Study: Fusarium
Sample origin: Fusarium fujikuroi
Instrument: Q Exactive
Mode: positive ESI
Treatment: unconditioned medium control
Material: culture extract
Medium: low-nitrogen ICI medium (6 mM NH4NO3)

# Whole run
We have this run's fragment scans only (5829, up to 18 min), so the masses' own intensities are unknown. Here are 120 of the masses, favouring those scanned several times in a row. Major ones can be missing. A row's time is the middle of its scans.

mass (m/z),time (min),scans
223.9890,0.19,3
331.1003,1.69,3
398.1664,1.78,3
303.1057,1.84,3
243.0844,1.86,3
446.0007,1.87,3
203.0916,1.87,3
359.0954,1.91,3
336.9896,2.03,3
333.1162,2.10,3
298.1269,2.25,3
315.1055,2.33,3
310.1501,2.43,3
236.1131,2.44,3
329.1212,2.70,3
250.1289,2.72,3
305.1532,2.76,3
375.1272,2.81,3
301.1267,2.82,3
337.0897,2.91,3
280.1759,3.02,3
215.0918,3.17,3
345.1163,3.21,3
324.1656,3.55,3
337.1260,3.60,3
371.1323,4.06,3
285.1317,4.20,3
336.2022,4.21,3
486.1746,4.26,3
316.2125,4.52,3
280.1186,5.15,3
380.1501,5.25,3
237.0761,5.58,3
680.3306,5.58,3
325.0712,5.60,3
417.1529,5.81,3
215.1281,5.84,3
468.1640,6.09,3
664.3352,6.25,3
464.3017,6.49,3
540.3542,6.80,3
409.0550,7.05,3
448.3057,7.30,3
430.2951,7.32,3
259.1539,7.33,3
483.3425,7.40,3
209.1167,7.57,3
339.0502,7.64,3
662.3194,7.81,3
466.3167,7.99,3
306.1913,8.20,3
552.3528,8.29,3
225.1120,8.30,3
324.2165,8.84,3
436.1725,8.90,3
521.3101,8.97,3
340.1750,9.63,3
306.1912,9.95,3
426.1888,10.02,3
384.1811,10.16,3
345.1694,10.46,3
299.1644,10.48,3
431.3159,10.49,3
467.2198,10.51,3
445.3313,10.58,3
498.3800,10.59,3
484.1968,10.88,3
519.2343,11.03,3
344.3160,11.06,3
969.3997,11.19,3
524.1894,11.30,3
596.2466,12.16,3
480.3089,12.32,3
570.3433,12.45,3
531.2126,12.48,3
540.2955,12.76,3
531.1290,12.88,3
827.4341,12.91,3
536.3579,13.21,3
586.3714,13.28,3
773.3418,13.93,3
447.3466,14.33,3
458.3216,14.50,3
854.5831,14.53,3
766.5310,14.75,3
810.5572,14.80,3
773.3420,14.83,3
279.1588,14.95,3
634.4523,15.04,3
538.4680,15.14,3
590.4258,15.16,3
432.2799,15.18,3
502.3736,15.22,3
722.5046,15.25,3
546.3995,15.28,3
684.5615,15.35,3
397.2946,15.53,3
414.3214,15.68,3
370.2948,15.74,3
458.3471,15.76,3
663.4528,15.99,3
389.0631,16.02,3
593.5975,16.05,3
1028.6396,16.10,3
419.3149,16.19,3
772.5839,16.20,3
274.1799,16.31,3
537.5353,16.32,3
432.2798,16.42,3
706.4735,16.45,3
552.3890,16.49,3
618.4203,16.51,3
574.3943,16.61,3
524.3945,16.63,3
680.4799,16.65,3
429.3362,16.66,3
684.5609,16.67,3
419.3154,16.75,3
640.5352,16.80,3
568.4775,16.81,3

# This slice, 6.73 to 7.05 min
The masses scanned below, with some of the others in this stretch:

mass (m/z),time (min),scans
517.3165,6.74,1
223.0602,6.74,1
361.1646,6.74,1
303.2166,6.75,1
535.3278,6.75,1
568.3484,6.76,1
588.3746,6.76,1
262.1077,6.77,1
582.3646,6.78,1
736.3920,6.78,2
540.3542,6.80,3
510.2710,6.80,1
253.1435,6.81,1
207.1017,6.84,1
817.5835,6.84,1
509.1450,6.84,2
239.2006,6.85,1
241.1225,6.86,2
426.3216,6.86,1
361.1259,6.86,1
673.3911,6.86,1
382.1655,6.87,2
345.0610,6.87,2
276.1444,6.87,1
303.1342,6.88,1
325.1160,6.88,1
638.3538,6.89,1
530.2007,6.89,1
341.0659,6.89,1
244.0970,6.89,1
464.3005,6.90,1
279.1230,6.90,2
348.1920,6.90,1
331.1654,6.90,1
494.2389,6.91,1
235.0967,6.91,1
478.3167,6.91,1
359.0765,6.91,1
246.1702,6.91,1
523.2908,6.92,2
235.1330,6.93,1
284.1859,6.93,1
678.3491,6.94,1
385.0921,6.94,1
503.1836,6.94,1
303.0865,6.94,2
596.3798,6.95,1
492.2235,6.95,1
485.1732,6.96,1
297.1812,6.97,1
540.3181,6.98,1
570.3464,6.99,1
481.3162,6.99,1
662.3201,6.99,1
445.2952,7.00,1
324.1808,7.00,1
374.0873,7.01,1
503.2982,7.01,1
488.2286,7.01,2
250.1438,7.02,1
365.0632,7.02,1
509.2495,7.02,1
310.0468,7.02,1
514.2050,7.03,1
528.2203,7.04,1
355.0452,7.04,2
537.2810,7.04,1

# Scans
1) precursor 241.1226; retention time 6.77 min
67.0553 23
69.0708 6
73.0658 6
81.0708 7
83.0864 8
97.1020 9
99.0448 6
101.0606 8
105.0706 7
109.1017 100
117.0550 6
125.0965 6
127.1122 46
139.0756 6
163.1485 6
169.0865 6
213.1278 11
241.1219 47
Precursor loses CO to 213.1278. Ranked ion formulas (unconfirmed): C16H17O2+ 0.84. If C16H17O2+: assigned product ions: 213.1278 C15H17O+, 139.0756 C8H11O2+, 125.0965 C8H13O+, 109.1017 C8H13+, 105.0706 C8H9+, 101.0606 C5H9O2+, 99.0448 C5H7O2+, 83.0864 C6H11+, 81.0708 C6H9+, 73.0658 C4H9O+, 69.0708 C5H9+, 67.0553 C5H7+.

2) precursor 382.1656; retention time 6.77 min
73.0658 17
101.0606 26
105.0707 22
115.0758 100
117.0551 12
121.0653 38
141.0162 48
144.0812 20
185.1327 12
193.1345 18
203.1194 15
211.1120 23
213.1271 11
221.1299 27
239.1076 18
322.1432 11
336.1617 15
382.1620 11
Precursor loses CH2O2 to 336.1617. Small ions: 144.0812 C10H10N+, 121.0653 C8H9O+, 117.0551 C5H9O3+, 115.0758 C6H11O2+, 105.0707 C8H9+, 101.0606 C5H9O2+, 73.0658 C4H9O+.

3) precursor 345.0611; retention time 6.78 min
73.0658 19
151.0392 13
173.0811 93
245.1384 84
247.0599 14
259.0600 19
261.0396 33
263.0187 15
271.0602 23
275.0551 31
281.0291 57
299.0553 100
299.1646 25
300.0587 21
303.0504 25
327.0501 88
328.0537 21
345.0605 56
Formula only (level 4): ion C17H13O8+; adduct uncertain.
Peak formulas, by exact mass: 345.0605 = precursor; 327.0501 = C17H11O7+ (loss of H2O); 303.0504 = C15H11O7+ (loss of C2H2O); 299.0553 = C16H11O6+ (loss of CH2O2); 281.0291 = C12H9O8+ (loss of C5H4); 275.0551 = C14H11O6+ (loss of C3H2O2); 271.0602 = C15H11O5+ (loss of C2H2O3); 263.0187 = C12H7O7+ (loss of C5H6O); 261.0396 = C13H9O6+ (loss of C4H4O2); 259.0600 = C14H11O5+ (loss of C3H2O3); 247.0599 = C13H11O5+ (loss of C4H2O3); 151.0392 = C8H7O3+

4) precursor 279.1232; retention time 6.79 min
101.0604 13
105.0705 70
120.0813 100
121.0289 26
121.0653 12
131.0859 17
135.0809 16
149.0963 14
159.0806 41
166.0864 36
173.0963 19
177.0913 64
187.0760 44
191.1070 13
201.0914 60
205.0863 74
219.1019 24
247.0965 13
Precursor loses C2H4O2 to 219.1019. Small ions: 135.0809 C9H11O+, 131.0859 C10H11+, 121.0653 C8H9O+, 120.0813 C8H10N+, 105.0705 C8H9+, 101.0604 C5H9O2+. Possible markers: 120.0813 (phenylalanine immonium).

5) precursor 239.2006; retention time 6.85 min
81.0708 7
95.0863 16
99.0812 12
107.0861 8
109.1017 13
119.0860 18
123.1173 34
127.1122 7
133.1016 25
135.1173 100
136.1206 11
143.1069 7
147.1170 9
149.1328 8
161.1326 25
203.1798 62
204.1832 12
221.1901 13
Likely formula C15H26O2 ([M+H]+, ion C15H27O2+).
Structure candidates for C15H26O2 [M+H]+, most likely first: Bisabolol oxide A, CC1=CCC(C2(C)CCC(O)C(C)(C)O2)CC1, p=0.22; Bisabolol oxide B, CC1=CCC(C2(C)CCC(C(C)(C)O)O2)CC1, p=0.07; Armillariol A, CC1=CCC(C(C)=CCC(O)C(C)(C)O)CC1, p=0.05; other, p=0.66
Peak formulas, by exact mass: 221.1901 = C15H25O+ (loss of H2O); 203.1798 = C15H23+ (loss of 2 H2O); 161.1326 = C12H17+; 149.1328 = C11H17+ (loss of C4H10O2); 143.1069 = C8H15O2+ (loss of C7H12); 135.1173 = C10H15+; 127.1122 = C8H15O+; 123.1173 = C9H15+; 119.0860 = C9H11+; 109.1017 = C8H13+; 107.0861 = C8H11+; 99.0812 = C6H11O+; 95.0863 = C7H11+; 81.0708 = C6H9+

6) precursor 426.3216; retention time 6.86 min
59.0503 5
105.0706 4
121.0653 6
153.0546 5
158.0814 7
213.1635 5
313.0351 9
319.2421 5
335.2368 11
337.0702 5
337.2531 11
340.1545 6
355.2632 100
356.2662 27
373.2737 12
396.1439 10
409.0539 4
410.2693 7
Likely cholic acid, CC(CCC(=O)O)C1CCC2C3C(O)CC4CC(O)CCC4(C)C3CC(O)C12C or a close isomer (C24H40O5, [M+NH4]+).
Structure candidates for C24H40O5 [M+NH4]+, most likely first: cholic acid, CC(CCC(=O)O)C1CCC2C3C(O)CC4CC(O)CCC4(C)C3CC(O)C12C, p=0.21; 1beta,3alpha,7alpha-Trihydroxy-5beta-cholan-24-oic Acid, CC(CCC(=O)O)C1CCC2C3C(O)CC4CC(O)CC(O)C4(C)C3CCC12C, p=0.07; CC(CCC(=O)O)C1CC(O)C2C3CCC4CC(O)CCC4(C)C3C(O)CC12C, p=0.07; avicholic acid, CC(CCC(=O)O)C1C(O)CC2C3C(O)CC4CC(O)CCC4(C)C3CCC21C, p=0.06; CC(CCC(=O)O)C1(O)CCC2C3C(O)CC4CC(O)CCC4(C)C3CCC21C, p=0.04; other, p=0.55
Peak formulas, by exact mass: 373.2737 = C24H37O3+ (loss of 2 H2O + NH3); 355.2632 = C24H35O2+; 337.2531 = C24H33O+; 213.1635 = C16H21+; 158.0814 = C7H12NO3+; 153.0546 = C8H9O3+; 121.0653 = C8H9O+; 105.0706 = C8H9+; 59.0503 = C3H7O+

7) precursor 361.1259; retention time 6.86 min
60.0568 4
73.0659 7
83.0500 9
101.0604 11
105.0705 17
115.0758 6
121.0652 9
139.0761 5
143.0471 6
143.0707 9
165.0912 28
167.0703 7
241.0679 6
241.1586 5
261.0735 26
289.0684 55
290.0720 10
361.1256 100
Small ions: 143.0707 C7H11O3+, 121.0652 C8H9O+, 115.0758 C6H11O2+, 105.0705 C8H9+, 101.0604 C5H9O2+, 83.0500 C5H7O+. Ranked ion formulas (unconfirmed): C17H22NaO7+ 0.23.

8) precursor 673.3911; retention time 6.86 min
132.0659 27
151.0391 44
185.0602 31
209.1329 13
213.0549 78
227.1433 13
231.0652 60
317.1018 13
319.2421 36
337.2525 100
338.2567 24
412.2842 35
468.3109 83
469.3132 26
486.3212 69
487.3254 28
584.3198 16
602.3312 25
Small ions: 132.0659 C5H10NO3+.

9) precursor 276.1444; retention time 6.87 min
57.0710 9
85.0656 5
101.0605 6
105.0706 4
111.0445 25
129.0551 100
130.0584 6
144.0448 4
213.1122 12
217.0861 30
Ranked ion formulas (unconfirmed): C12H22NO6+ 0.61. If C12H22NO6+: fragments: 213.1122 C11H17O4+, 144.0448 C9H6NO+, 129.0551 C6H9O3+, 111.0445 C6H7O2+, 105.0706 C8H9+, 101.0605 C5H9O2+, 85.0656 C5H9O+, 57.0710 C4H9+.

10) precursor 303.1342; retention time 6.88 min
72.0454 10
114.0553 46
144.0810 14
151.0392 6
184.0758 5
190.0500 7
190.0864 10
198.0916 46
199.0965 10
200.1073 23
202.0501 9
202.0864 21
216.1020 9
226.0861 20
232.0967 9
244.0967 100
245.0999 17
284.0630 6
Best ion formula, uncertain: C16H19N2O4+.
Peak formulas, by exact mass: 244.0967 = C14H14NO3+ (loss of C2H5NO); 232.0967 = C13H14NO3+ (loss of C3H5NO); 226.0861 = C14H12NO2+ (loss of C2H7NO2); 216.1020 = C13H14NO2+ (loss of C3H5NO2); 202.0864 = C12H12NO2+; 202.0501 = C11H8NO3+; 200.1073 = C13H14NO+; 198.0916 = C13H12NO+; 190.0864 = C11H12NO2+; 190.0500 = C10H8NO3+; 184.0758 = C12H10NO+; 151.0392 = C8H7O3+; 144.0810 = C10H10N+; 114.0553 = C5H8NO2+; 72.0454 = C3H6NO+

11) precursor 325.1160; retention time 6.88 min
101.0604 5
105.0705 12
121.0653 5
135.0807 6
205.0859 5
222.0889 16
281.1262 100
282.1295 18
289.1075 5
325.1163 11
Precursor loses CO2 to 281.1262. Small ions: 105.0705 C8H9+, 101.0604 C5H9O2+.

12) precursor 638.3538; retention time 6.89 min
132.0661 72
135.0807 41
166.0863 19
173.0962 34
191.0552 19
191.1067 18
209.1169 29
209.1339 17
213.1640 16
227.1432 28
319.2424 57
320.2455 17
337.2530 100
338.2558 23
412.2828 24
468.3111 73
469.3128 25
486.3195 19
Best ion formula, uncertain: C33H52NO11+.
Peak formulas, by exact mass: 486.3195 = C26H46O8+•; 468.3111 = C29H42NO4+; 412.2828 = C23H40O6+•; 337.2530 = C24H33O+; 319.2424 = C24H31+; 227.1432 = C16H19O+; 213.1640 = C16H21+; 209.1339 = C16H17+; 209.1169 = C12H17O3+; 191.1067 = C12H15O2+; 191.0552 = C7H11O6+; 173.0962 = C12H13O+; 166.0863 = C9H12NO2+; 135.0807 = C9H11O+; 132.0661 = C5H10NO3+

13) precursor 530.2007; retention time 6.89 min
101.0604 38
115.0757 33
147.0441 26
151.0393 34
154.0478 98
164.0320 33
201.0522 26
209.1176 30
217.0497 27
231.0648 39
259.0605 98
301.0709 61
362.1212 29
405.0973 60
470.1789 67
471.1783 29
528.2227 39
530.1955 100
Small ions: 115.0757 C6H11O2+, 101.0604 C5H9O2+.

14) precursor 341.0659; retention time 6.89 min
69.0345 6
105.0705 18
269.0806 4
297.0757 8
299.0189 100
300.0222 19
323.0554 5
Best ion formula, uncertain: C18H13O7+.
Peak formulas, by exact mass: 323.0554 = C18H11O6+ (loss of H2O); 297.0757 = C17H13O5+ (loss of CO2); 269.0806 = C16H13O4+ (loss of C2O3); 69.0345 = C4H5O+

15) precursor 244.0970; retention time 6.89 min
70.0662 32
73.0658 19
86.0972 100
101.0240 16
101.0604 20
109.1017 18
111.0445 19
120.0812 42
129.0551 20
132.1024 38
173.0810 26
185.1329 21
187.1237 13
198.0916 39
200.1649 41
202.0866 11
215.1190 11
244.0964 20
Best ion formula, uncertain: C14H14NO3+.

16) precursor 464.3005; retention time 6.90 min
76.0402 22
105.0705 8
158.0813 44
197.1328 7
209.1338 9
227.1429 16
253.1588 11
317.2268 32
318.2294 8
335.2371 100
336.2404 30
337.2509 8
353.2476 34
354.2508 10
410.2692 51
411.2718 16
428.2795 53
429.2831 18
Composition C26H42NO6+; not identified further. Likely class: Steroids and steroid derivatives.
Peak formulas, by exact mass: 428.2795 = C26H38NO4+ (loss of 2 H2O); 410.2692 = C26H36NO3+ (loss of 3 H2O); 353.2476 = C24H33O2+; 335.2371 = C24H31O+; 317.2268 = C24H29+; 253.1588 = C18H21O+; 227.1429 = C16H19O+; 209.1338 = C16H17+; 197.1328 = C15H17+; 158.0813 = C7H12NO3+; 105.0705 = C8H9+; 76.0402 = C2H6NO2+

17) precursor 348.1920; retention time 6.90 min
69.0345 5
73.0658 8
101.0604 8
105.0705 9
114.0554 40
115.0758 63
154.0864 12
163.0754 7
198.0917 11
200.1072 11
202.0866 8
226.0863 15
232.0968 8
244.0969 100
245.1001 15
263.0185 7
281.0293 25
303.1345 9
Composition C18H26N3O4+; not identified further. This ion alone may not settle the call.
Peak formulas, by exact mass: 303.1345 = C16H19N2O4+ (loss of C2H7N); 244.0969 = C14H14NO3+; 232.0968 = C13H14NO3+; 202.0866 = C12H12NO2+; 200.1072 = C13H14NO+; 198.0917 = C13H12NO+; 163.0754 = C10H11O2+; 154.0864 = C8H12NO2+; 115.0758 = C6H11O2+; 114.0554 = C5H8NO2+; 105.0705 = C8H9+; 101.0604 = C5H9O2+; 73.0658 = C4H9O+; 69.0345 = C4H5O+

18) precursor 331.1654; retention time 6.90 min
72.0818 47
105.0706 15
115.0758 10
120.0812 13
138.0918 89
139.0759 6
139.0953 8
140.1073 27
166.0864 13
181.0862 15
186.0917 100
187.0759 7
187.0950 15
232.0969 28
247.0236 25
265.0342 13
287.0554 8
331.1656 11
Composition C18H23N2O4+; not identified further.
Peak formulas, by exact mass: 331.1656 = precursor; 232.0969 = C13H14NO3+ (loss of C5H9NO); 187.0759 = C12H11O2+; 186.0917 = C12H12NO+; 181.0862 = C10H13O3+; 166.0864 = C9H12NO2+; 140.1073 = C8H14NO+; 139.0759 = C8H11O2+; 138.0918 = C8H12NO+; 120.0812 = C8H10N+; 115.0758 = C6H11O2+; 105.0706 = C8H9+; 72.0818 = C4H10N+

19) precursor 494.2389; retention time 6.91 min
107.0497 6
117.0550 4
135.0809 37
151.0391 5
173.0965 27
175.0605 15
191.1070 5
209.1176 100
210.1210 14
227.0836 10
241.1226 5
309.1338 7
Small ions: 135.0809 C9H11O+, 107.0497 C7H7O+.

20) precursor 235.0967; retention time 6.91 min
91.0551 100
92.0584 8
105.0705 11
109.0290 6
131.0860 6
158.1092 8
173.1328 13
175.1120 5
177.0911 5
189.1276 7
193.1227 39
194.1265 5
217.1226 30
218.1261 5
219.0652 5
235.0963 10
Likely formula C13H14O4 ([M+H]+, ion C13H15O4+). A better scan would help confirm this.
Peak formulas, by exact mass: 235.0963 = precursor; 219.0652 = C12H11O4+ (loss of CH4); 177.0911 = C11H13O2+ (loss of C2H2O2); 131.0860 = C10H11+; 109.0290 = C6H5O2+; 105.0705 = C8H9+; 91.0551 = C7H7+

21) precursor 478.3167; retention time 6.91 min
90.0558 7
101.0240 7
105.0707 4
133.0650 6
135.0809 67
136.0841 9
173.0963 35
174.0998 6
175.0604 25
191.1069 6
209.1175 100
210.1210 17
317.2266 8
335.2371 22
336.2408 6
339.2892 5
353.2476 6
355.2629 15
Best ion formula, uncertain: C27H44NO6+. This ion alone may not settle the call.
Peak formulas, by exact mass: 355.2629 = C24H35O2+; 353.2476 = C24H33O2+; 339.2892 = C21H39O3+; 335.2371 = C24H31O+; 317.2266 = C24H29+; 209.1175 = C12H17O3+; 191.1069 = C12H15O2+; 175.0604 = C7H11O5+; 173.0963 = C12H13O+; 135.0809 = C9H11O+; 133.0650 = C9H9O+; 105.0707 = C8H9+; 101.0240 = C4H5O3+; 90.0558 = C3H8NO2+

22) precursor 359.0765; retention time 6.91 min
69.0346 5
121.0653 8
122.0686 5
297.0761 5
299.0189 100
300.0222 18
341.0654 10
The ion is best explained as C18H15O8+.
Peak formulas, by exact mass: 341.0654 = C18H13O7+ (loss of H2O); 297.0761 = C17H13O5+ (loss of CH2O3); 121.0653 = C8H9O+; 69.0346 = C4H5O+

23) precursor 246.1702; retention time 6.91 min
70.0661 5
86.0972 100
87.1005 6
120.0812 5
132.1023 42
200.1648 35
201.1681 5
Composition C12H24NO4+; not identified further.
Peak formulas, by exact mass: 200.1648 = C11H22NO2+ (loss of CH2O2); 132.1023 = C6H14NO2+; 120.0812 = C8H10N+; 86.0972 = C5H12N+; 70.0661 = C4H8N+

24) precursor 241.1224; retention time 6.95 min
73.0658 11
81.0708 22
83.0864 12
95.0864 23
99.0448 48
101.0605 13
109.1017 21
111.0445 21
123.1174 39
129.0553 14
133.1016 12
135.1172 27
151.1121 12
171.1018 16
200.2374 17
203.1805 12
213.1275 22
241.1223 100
Precursor loses CO to 213.1275. Small ions: 135.1172 C10H15+, 133.1016 C10H13+, 123.1174 C9H15+, 111.0445 C6H7O2+, 109.1017 C8H13+, 101.0605 C5H9O2+, 99.0448 C5H7O2+, 95.0864 C7H11+, 83.0864 C6H11+, 81.0708 C6H9+, 73.0658 C4H9O+.

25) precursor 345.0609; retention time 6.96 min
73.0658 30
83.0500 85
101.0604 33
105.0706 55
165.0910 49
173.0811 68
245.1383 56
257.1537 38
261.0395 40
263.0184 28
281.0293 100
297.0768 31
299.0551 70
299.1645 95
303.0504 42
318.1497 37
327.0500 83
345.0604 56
Precursor loses C2H2O to 303.0504. Small ions: 105.0706 C8H9+, 101.0604 C5H9O2+, 83.0500 C5H7O+.

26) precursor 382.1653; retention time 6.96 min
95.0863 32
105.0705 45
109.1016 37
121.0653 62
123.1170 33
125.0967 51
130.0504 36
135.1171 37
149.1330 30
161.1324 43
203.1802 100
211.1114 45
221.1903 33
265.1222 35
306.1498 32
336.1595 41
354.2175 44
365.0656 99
Best ion formula, uncertain: C22H24NO5+. A better scan would help confirm this.
Peak formulas, by exact mass: 336.1595 = C21H22NO3+ (loss of CH2O2); 306.1498 = C20H20NO2+ (loss of C2H4O3); 265.1222 = C18H17O2+; 211.1114 = C15H15O+; 161.1324 = C12H17+; 149.1330 = C11H17+; 135.1171 = C10H15+; 130.0504 = C5H8NO3+; 125.0967 = C8H13O+; 123.1170 = C9H15+; 121.0653 = C8H9O+; 109.1016 = C8H13+; 105.0705 = C8H9+; 95.0863 = C7H11+

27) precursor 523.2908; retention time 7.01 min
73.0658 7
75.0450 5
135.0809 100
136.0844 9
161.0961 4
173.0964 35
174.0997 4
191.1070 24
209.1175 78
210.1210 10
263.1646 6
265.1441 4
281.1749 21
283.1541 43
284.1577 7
Small ions: 135.0809 C9H11O+, 73.0658 C4H9O+. Ranked ion formulas (unconfirmed): C29H39N4O5+ 0.10.

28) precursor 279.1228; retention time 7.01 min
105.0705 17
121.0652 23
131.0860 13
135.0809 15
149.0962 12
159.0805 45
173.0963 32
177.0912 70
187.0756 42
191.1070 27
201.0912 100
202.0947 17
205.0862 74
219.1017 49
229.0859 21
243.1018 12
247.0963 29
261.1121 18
Likely formula C15H18O5 ([M+H]+, ion C15H19O5+).
Peak formulas, by exact mass: 261.1121 = C15H17O4+ (loss of H2O); 247.0963 = C14H15O4+ (loss of CH4O); 243.1018 = C15H15O3+ (loss of 2 H2O); 229.0859 = C14H13O3+; 219.1017 = C13H15O3+ (loss of C2H4O2); 205.0862 = C12H13O3+ (loss of C3H6O2); 201.0912 = C13H13O2+ (loss of C2H6O3); 191.1070 = C12H15O2+ (loss of C3H4O3); 187.0756 = C12H11O2+ (loss of C3H8O3); 177.0912 = C11H13O2+; 173.0963 = C12H13O+; 159.0805 = C11H11O+; 149.0962 = C10H13O+; 135.0809 = C9H11O+; 131.0860 = C10H11+; 121.0652 = C8H9O+; 105.0705 = C8H9+

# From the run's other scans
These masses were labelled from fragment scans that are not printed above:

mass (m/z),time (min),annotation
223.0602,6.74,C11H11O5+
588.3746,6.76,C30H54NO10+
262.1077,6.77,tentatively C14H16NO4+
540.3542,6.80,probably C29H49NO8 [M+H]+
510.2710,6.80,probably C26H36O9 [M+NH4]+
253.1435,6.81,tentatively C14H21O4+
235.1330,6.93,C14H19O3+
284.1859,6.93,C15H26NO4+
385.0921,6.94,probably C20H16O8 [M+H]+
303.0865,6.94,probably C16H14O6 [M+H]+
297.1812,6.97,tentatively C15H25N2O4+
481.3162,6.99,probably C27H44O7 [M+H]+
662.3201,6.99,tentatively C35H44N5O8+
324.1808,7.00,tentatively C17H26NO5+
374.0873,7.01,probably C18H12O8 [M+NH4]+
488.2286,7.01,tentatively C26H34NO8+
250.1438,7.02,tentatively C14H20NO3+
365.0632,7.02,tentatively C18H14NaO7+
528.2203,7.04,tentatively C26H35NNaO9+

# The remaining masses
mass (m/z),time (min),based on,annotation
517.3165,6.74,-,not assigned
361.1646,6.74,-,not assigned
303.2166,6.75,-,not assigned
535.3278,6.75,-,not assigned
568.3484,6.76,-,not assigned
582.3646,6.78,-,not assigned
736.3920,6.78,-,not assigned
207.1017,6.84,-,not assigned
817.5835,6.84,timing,probably [2M+H]+ of the molecule that gives 426.3216 (likely cholic acid or an isomer)
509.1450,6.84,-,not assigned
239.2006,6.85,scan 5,probably C15H26O2 [M+H]+
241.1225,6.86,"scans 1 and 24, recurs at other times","not assigned (perhaps background, or a peak's tail)"
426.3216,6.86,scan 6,"likely cholic acid or an isomer, C24H40O5 [M+NH4]+"
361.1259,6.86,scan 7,not assigned
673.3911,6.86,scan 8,not assigned
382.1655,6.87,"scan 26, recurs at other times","tentatively C22H24NO5+ (perhaps background, or a peak's tail)"
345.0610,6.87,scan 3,C17H13O8+
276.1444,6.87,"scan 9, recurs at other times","not assigned (perhaps background, or a peak's tail)"
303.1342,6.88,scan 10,tentatively C16H19N2O4+
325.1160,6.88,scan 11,not assigned
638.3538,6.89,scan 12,tentatively C33H52NO11+
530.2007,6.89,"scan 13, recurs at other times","not assigned (perhaps background, or a peak's tail)"
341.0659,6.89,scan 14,tentatively C18H13O7+
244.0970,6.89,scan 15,tentatively C14H14NO3+
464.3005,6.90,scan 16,C26H42NO6+
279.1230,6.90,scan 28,probably C15H18O5 [M+H]+
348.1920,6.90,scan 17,probably C18H26N3O4+
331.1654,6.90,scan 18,C18H23N2O4+
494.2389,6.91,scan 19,not assigned
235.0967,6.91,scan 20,probably C13H14O4 [M+H]+
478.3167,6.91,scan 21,tentatively C27H44NO6+
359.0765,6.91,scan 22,C18H15O8+
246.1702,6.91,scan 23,C12H24NO4+
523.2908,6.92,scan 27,not assigned
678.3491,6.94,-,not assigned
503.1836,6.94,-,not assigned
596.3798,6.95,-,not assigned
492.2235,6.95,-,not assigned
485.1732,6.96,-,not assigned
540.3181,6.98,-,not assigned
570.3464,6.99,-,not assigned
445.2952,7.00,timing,probably [M+H-2H2O]+ of the molecule that gives 481.3162 (C27H44O7)
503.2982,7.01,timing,probably [M+Na]+ of the molecule that gives 481.3162 (C27H44O7)
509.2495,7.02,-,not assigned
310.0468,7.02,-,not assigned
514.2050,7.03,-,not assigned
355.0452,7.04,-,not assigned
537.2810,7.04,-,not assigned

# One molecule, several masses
- At 6.86 min, 2 masses probably come from one molecule, likely cholic acid or an isomer (C24H40O5): 426.3216 [M+NH4]+ and 817.5835 [2M+H]+.
- At 6.99 min, 3 masses probably come from one molecule, C27H44O7: 481.3162 [M+H]+, 503.2982 [M+Na]+ and 445.2952 [M+H-2H2O]+.